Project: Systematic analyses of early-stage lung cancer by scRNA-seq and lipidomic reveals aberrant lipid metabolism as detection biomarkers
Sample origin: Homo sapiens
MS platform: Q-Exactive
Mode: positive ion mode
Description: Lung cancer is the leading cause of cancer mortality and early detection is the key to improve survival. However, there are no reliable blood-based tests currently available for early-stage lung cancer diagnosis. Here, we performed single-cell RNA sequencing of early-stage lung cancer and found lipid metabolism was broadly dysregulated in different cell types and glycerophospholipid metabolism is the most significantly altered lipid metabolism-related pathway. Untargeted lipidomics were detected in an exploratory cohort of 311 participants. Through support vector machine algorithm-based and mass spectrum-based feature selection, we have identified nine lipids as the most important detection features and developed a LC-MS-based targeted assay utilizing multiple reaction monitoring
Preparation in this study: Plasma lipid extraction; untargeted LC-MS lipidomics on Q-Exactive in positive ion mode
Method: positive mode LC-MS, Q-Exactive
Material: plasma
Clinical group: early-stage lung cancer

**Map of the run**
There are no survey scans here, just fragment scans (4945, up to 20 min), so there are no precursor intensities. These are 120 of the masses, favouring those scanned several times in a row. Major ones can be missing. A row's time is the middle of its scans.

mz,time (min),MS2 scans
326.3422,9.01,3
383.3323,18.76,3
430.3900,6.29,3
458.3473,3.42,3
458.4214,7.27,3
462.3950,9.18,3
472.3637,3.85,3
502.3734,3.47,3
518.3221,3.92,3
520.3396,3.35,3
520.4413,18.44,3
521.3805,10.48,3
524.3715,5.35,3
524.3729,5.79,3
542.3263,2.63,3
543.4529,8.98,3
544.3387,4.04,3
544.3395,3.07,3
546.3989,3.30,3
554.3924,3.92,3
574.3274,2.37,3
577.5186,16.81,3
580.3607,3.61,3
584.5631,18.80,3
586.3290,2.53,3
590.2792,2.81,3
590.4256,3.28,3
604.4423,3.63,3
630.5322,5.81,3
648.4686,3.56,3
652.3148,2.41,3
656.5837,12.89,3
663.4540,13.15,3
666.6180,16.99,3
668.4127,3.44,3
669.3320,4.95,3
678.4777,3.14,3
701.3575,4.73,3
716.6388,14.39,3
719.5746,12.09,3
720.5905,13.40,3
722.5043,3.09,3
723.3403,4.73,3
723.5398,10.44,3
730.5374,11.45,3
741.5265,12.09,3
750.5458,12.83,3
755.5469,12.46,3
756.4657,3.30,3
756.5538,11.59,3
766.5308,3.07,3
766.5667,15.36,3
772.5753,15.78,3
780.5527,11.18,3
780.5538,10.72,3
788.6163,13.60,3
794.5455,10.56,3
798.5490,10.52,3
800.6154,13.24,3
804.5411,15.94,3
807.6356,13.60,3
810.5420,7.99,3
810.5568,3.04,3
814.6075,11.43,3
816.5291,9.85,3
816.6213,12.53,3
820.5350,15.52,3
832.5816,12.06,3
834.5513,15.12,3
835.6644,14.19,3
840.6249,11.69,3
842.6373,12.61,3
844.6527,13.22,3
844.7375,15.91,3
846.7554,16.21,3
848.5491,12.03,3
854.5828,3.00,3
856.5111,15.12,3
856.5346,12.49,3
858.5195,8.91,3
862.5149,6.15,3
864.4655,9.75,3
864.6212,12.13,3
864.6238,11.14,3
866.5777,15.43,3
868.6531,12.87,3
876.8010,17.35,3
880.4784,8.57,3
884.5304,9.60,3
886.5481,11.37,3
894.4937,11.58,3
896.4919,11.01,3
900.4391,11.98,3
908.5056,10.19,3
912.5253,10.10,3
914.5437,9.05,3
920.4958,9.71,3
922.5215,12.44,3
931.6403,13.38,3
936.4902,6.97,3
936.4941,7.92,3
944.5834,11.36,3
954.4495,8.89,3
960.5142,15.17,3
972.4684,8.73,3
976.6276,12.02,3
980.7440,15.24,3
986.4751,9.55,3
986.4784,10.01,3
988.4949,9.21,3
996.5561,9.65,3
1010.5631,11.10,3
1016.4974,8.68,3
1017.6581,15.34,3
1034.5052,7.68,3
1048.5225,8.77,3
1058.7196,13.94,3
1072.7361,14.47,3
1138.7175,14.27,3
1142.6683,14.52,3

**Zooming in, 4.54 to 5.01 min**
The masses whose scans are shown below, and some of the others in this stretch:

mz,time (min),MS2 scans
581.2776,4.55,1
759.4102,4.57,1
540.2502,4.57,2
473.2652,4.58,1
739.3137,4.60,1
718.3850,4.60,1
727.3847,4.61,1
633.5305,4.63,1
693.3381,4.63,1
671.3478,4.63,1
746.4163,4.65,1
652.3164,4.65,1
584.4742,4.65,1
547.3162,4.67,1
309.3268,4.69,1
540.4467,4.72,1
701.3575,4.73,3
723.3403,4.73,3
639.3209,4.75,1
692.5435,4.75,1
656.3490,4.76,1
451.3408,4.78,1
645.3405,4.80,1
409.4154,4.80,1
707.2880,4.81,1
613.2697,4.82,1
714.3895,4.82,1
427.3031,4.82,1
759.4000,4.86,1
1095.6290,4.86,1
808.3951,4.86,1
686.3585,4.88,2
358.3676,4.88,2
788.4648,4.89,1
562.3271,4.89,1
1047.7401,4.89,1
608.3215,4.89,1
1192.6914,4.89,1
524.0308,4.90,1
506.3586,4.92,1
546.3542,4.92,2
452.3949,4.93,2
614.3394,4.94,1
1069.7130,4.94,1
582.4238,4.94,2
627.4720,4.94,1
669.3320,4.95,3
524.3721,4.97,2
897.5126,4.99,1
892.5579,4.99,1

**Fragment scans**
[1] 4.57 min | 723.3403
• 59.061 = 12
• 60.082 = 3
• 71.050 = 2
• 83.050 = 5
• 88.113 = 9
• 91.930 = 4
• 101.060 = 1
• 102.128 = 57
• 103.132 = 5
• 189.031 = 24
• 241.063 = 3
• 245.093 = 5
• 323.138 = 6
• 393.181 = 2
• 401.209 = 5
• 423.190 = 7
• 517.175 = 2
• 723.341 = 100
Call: Best ion formula, uncertain: C35H58NaO10P2+. Another ion of the same compound would help confirm this.

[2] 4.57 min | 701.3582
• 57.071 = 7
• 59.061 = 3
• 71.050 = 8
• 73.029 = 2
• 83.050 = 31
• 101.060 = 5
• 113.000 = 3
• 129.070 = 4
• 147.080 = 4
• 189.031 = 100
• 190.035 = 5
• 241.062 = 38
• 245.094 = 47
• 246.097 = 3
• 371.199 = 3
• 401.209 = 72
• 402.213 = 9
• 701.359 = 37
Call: Best ion formula, uncertain: C35H59O10P2+.
Assigned peaks: m/z 701.359 precursor | m/z 401.209 C20H34O6P+ | m/z 245.094 C11H18O4P+ | m/z 241.062 C11H14O4P+ | m/z 189.031 C7H10O4P+ | m/z 101.060 C5H9O2+ | m/z 83.050 C5H7O+ | m/z 71.050 C4H7O+ | m/z 57.071 C4H9+
Possible structures for C35H58O10P2 [M+H]+ (probability): COP(=O)(OCC(CO)(CO)COP(=O)(OC)Oc1ccc(C(C)(C)C)cc1C(C)(C)C)Oc1ccc(C(C)(C)C)cc1C(C)(C)C (in silico) (14%) | other (86%)

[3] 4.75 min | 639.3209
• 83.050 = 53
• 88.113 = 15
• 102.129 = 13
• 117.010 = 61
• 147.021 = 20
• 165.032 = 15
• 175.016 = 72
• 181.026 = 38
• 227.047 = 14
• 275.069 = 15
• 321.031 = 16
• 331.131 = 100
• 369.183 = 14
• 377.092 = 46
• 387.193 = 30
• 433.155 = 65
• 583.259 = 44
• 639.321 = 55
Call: Precursor loses C4H8 to 583.259. Low-mass fragments fit 102.129 C6H16N+, 88.113 C5H14N+.

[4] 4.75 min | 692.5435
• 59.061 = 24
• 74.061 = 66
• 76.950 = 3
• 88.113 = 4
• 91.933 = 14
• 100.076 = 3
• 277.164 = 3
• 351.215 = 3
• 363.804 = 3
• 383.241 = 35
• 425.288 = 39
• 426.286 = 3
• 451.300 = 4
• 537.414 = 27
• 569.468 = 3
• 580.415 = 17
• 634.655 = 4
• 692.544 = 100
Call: Low-mass fragments fit 88.113 C5H14N+, 74.061 C3H8NO+, 59.061 C2H7N2+.

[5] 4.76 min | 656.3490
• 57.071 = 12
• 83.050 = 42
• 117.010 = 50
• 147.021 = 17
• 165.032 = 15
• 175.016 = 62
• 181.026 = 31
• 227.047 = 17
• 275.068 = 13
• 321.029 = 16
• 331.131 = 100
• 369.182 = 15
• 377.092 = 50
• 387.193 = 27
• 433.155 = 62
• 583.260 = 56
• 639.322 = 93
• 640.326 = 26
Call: Precursor loses NH3 to 639.322. Low-mass fragments fit 57.071 C4H9+.

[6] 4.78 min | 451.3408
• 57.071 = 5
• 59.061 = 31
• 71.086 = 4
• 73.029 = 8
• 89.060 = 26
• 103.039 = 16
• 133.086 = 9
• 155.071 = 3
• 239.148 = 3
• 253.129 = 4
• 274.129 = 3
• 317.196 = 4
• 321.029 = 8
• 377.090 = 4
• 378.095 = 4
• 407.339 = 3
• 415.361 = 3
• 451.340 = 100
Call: Low-mass fragments fit 103.039 C4H7O3+, 89.060 C4H9O2+, 73.029 C3H5O2+, 71.086 C5H11+, 59.061 C2H7N2+, 57.071 C4H9+. Commonly read as 89.060 (polyethylene glycol unit), though other structures fit.

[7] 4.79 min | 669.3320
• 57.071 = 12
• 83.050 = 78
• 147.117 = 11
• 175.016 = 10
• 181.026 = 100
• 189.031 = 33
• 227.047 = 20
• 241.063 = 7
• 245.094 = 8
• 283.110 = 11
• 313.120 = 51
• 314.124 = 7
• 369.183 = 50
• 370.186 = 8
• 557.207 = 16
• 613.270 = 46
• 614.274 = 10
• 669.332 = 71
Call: Likely formula C34H54O9P2 ([M+H]+, ion C34H55O9P2+).
Assigned peaks: m/z 669.332 precursor | m/z 613.270 C30H47O9P2+ (C4H8 lost) | m/z 557.207 C26H39O9P2+ | m/z 369.183 C19H30O5P+ | m/z 313.120 C15H22O5P+ | m/z 283.110 C14H20O4P+ | m/z 245.094 C11H18O4P+ | m/z 241.063 C11H14O4P+ | m/z 227.047 C10H12O4P+ | m/z 189.031 C7H10O4P+ | m/z 181.026 C5H10O5P+ | m/z 175.016 C6H8O4P+ | m/z 147.117 C11H15+ | m/z 83.050 C5H7O+ | m/z 57.071 C4H9+
Possible structures for C34H54O9P2 [M+H]+ (probability): COP(=O)(OCC1(CO)COP(=O)(Oc2ccc(C(C)(C)C)cc2C(C)(C)C)OC1)Oc1ccc(C(C)(C)C)cc1C(C)(C)C (in silico) (19%) | other (81%)

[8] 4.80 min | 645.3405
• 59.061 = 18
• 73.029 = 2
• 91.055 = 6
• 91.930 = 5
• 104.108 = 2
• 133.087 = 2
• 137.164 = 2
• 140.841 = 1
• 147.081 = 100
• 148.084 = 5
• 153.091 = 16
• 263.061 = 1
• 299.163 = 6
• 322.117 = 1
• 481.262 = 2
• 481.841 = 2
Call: Low-mass fragments fit 91.055 C7H7+, 59.061 C2H7N2+.

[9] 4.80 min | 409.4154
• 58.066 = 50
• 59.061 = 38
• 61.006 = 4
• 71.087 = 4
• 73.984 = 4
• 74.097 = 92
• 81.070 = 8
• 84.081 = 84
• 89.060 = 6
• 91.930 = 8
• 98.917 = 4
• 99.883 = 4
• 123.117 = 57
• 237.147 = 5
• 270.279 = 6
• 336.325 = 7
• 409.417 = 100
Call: Ranked ion formulas (unconfirmed): C26H53N2O+ 0.79. If right, neutral C26H52N2O, [M+H]+. Under C26H53N2O+: fragment formulas: 336.325 C22H42NO+, 270.279 C17H36NO+, 123.117 C9H15+, 84.081 C5H10N+, 81.070 C6H9+, 74.097 C4H12N+, 71.087 C5H11+, 59.061 C2H7N2+, 58.066 C3H8N+.

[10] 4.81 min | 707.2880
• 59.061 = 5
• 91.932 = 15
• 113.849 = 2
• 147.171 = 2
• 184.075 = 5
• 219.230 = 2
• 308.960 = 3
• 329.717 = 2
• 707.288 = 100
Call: Best ion formula, uncertain: C34H54KO9P2+. Another ion of the same compound would help confirm this.

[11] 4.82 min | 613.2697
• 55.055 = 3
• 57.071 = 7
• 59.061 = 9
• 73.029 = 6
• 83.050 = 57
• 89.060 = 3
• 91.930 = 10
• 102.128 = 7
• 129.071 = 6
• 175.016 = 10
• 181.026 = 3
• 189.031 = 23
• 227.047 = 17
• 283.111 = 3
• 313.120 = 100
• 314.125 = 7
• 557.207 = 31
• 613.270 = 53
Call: Precursor loses C4H8 to 557.207. Low-mass fragments fit 129.071 C10H9+, 102.128 C6H16N+, 73.029 C3H5O2+, 59.061 C2H7N2+, 57.071 C4H9+.

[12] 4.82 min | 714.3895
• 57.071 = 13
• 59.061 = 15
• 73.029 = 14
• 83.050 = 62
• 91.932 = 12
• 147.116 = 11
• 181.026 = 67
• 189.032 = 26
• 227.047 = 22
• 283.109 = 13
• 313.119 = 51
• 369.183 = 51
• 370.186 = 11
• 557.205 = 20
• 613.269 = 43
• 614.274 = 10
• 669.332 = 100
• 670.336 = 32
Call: Precursor loses C2H7N to 669.332. Low-mass fragments fit 73.029 C3H5O2+, 59.061 C2H7N2+, 57.071 C4H9+.

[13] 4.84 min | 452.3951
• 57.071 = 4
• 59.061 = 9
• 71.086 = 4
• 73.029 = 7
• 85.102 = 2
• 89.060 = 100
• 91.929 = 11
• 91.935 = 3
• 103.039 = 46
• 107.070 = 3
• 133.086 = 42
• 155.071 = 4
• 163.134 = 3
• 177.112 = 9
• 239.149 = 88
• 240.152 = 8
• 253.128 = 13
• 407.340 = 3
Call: [M+NH4]+ of C24H50O6; probably CCCCCCCCCCCCCCOCCOCCOCCOCCOCCO or a near isomer.
Assigned peaks: m/z 239.149 C10H23O6+ | m/z 155.071 C8H11O3+ | m/z 103.039 C4H7O3+ | m/z 73.029 C3H5O2+

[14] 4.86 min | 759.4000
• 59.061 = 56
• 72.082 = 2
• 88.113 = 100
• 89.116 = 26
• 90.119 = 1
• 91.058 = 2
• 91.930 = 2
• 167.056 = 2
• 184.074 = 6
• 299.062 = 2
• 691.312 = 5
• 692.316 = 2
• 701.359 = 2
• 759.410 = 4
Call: Low-mass fragments fit 88.113 C5H14N+, 59.061 C2H7N2+.

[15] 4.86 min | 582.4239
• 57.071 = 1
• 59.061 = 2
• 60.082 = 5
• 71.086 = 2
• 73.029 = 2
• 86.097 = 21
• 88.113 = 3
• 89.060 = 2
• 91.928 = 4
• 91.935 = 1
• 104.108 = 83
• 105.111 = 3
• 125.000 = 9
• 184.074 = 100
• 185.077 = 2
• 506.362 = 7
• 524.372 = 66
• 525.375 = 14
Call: Low-mass fragments fit 104.108 C5H14NO+, 86.097 C5H12N+. Commonly read as 104.108 (choline), though other structures fit.

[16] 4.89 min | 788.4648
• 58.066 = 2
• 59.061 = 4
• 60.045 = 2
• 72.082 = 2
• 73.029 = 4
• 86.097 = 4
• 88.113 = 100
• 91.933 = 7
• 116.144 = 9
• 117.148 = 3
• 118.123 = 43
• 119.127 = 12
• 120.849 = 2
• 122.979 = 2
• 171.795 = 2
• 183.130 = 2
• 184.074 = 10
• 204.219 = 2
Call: Low-mass fragments fit 118.123 C6H16NO+, 116.144 C7H18N+, 88.113 C5H14N+.

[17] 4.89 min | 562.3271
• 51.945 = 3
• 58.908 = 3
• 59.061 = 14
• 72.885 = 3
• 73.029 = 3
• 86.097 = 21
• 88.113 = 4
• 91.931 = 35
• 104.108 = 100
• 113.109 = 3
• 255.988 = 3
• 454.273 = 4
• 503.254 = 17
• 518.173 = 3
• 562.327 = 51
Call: A weak lead: LPC 18:0, C26H54NO7P, [M+K]+.
Assigned peaks: m/z 562.327 precursor | m/z 503.254 C23H45KO7P+ (C3H9N lost) | m/z 104.108 C5H14NO+ | m/z 88.113 C5H14N+ | m/z 86.097 C5H12N+

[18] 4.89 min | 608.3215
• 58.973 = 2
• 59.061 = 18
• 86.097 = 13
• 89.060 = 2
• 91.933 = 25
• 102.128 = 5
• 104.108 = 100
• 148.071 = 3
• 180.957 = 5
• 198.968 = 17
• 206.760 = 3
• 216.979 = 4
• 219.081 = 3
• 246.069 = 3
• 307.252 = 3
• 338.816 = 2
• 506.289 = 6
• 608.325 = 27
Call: Low-mass fragments fit 104.108 C5H14NO+, 102.128 C6H16N+, 86.097 C5H12N+, 59.061 C2H7N2+. Commonly read as 104.108 (choline), though other structures fit.

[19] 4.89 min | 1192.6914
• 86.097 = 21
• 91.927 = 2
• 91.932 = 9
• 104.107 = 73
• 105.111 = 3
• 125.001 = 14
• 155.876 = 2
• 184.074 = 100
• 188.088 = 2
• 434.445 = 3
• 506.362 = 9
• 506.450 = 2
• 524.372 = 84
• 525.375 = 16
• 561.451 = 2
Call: Low-mass fragments fit 104.107 C5H14NO+, 86.097 C5H12N+. Commonly read as 104.107 (choline), though other structures fit.

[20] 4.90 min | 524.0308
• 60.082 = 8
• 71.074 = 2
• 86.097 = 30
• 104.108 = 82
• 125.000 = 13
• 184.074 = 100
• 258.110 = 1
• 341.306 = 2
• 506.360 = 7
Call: Low-mass fragments fit 104.108 C5H14NO+, 86.097 C5H12N+, 60.082 C3H10N+. Commonly read as 104.108 (choline), though other structures fit.

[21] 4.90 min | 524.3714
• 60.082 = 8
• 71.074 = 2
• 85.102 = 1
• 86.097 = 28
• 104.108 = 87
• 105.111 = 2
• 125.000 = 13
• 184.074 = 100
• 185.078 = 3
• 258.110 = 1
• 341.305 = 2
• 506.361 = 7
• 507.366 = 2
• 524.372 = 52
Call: lysophosphatidylcholine; LPC 18:0; C26H54NO7P; [M+H]+. Branching and the place of the chain on the backbone are not determined.
Assigned peaks: m/z 524.372 precursor | m/z 506.361 C26H53NO6P+ (H2O lost) | m/z 184.074 C5H15NO4P+ | m/z 125.000 C2H6O4P+ | m/z 104.108 C5H14NO+ | m/z 86.097 C5H12N+ | m/z 60.082 C3H10N+

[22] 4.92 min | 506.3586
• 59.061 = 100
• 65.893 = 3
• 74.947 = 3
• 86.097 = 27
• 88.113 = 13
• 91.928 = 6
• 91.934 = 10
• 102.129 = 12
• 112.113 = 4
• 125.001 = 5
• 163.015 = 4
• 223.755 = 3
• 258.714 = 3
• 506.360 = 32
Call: Comes out with scan 21, and the two masses fit one molecule, C26H54NO7P, as [M+H]+ there and [M+H-H2O]+ here. The ion is then C26H53NO6P+.

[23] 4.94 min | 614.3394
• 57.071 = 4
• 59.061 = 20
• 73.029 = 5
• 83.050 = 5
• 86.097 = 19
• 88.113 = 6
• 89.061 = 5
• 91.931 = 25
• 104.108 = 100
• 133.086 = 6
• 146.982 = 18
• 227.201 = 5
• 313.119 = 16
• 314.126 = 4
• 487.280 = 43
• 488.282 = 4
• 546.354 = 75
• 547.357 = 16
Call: Low-mass fragments fit 104.108 C5H14NO+, 89.061 C4H9O2+, 88.113 C5H14N+, 86.097 C5H12N+, 73.029 C3H5O2+, 59.061 C2H7N2+. Commonly read as 104.108 (choline), 86.097 (leucine or isoleucine immonium), though other structures fit.

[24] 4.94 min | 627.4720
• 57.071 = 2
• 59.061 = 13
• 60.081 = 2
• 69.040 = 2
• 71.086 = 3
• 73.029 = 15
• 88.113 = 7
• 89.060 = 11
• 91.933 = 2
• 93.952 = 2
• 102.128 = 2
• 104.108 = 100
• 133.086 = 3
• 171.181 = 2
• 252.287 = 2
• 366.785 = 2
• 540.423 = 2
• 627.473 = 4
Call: Low-mass fragments fit 104.108 C5H14NO+, 89.060 C4H9O2+, 88.113 C5H14N+, 73.029 C3H5O2+, 59.061 C2H7N2+. Commonly read as 104.108 (choline), though other structures fit. Ranked ion formulas (unconfirmed): C38H63N2O5+ 0.14.

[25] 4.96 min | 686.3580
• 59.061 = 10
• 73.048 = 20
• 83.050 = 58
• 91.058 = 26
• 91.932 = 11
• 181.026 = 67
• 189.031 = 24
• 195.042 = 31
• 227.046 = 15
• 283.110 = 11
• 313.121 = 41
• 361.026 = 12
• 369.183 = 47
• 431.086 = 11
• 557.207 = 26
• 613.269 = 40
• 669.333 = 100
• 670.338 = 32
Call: Elutes with scan 7, and together they fit one molecule, C34H54O9P2, as [M+H]+ there and [M+NH4]+ here. That would make the ion C34H58NO9P2+.
Assigned peaks: m/z 669.333 C34H55O9P2+ (NH3 lost) | m/z 613.269 C30H47O9P2+ (C4H11N lost) | m/z 557.207 C26H39O9P2+ | m/z 369.183 C19H30O5P+ | m/z 313.121 C15H22O5P+ | m/z 283.110 C14H20O4P+ | m/z 227.046 C10H12O4P+ | m/z 195.042 C6H12O5P+ | m/z 189.031 C7H10O4P+ | m/z 181.026 C5H10O5P+ | m/z 83.050 C5H7O+

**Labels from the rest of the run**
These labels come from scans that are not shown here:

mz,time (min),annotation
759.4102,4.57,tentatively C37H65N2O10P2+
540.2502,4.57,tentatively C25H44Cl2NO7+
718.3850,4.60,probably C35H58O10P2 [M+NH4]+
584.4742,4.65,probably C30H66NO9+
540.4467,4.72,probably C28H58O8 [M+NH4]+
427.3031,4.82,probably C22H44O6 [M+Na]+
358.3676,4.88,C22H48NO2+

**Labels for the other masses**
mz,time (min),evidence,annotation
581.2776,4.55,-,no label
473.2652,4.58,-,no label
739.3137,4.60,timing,probably [M+K]+ of the molecule that gives 718.3850 (C35H58O10P2)
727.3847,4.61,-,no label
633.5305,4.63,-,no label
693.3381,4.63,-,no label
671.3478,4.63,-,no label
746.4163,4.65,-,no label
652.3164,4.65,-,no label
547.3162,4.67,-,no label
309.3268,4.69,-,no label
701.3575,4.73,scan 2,tentatively C35H59O10P2+
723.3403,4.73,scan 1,tentatively C35H58NaO10P2+
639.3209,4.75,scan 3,no label
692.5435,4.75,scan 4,no label
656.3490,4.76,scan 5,no label
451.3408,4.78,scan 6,no label
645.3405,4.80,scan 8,no label
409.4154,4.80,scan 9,no label
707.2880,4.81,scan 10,tentatively C34H54KO9P2+
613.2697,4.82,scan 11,no label
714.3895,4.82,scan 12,no label
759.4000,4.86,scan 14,no label
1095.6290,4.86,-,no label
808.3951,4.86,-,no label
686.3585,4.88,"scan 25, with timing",probably [M+NH4]+ of the molecule that gives 669.3320 (C34H54O9P2)
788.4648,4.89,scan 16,no label
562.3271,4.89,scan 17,"tentatively LPC 18:0, C26H54NO7P [M+K]+"
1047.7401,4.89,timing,probably [2M+H]+ of the molecule that gives 562.3271 (tentatively LPC 18:0)
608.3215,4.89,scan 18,no label
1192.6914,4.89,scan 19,no label
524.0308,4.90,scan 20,no label
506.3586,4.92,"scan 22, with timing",probably [M+H-H2O]+ of the molecule that gives 524.3721 (LPC 18:0)
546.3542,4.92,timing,probably [M+Na]+ of the molecule that gives 524.3721 (LPC 18:0)
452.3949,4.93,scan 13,"likely CCCCCCCCCCCCCCOCCOCCOCCOCCOCCO or an isomer, C24H50O6 [M+NH4]+, usually a lab contaminant"
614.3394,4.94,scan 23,no label
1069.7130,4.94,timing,probably [2M+Na]+ of the molecule that gives 524.3721 (LPC 18:0)
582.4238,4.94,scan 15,no label
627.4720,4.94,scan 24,no label
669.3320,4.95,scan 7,probably C34H54O9P2 [M+H]+
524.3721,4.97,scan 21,"LPC 18:0, C26H54NO7P [M+H]+"
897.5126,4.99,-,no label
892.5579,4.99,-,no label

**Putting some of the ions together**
- At 4.60 min, 2 masses probably come from one molecule, C35H58O10P2: 718.3850 [M+NH4]+ and 739.3137 [M+K]+.
- At 4.89 min, 2 masses probably come from one molecule, tentatively LPC 18:0 (C26H54NO7P): 562.3271 [M+K]+ and 1047.7401 [2M+H]+.
- At 4.95 min, 2 masses probably come from one molecule, C34H54O9P2: 669.3320 [M+H]+ and 686.3585 [M+NH4]+.
- At 4.97 min, 4 masses probably come from one molecule, LPC 18:0 (C26H54NO7P): 524.3721 [M+H]+, 546.3542 [M+Na]+, 506.3586 [M+H-H2O]+ and 1069.7130 [2M+Na]+.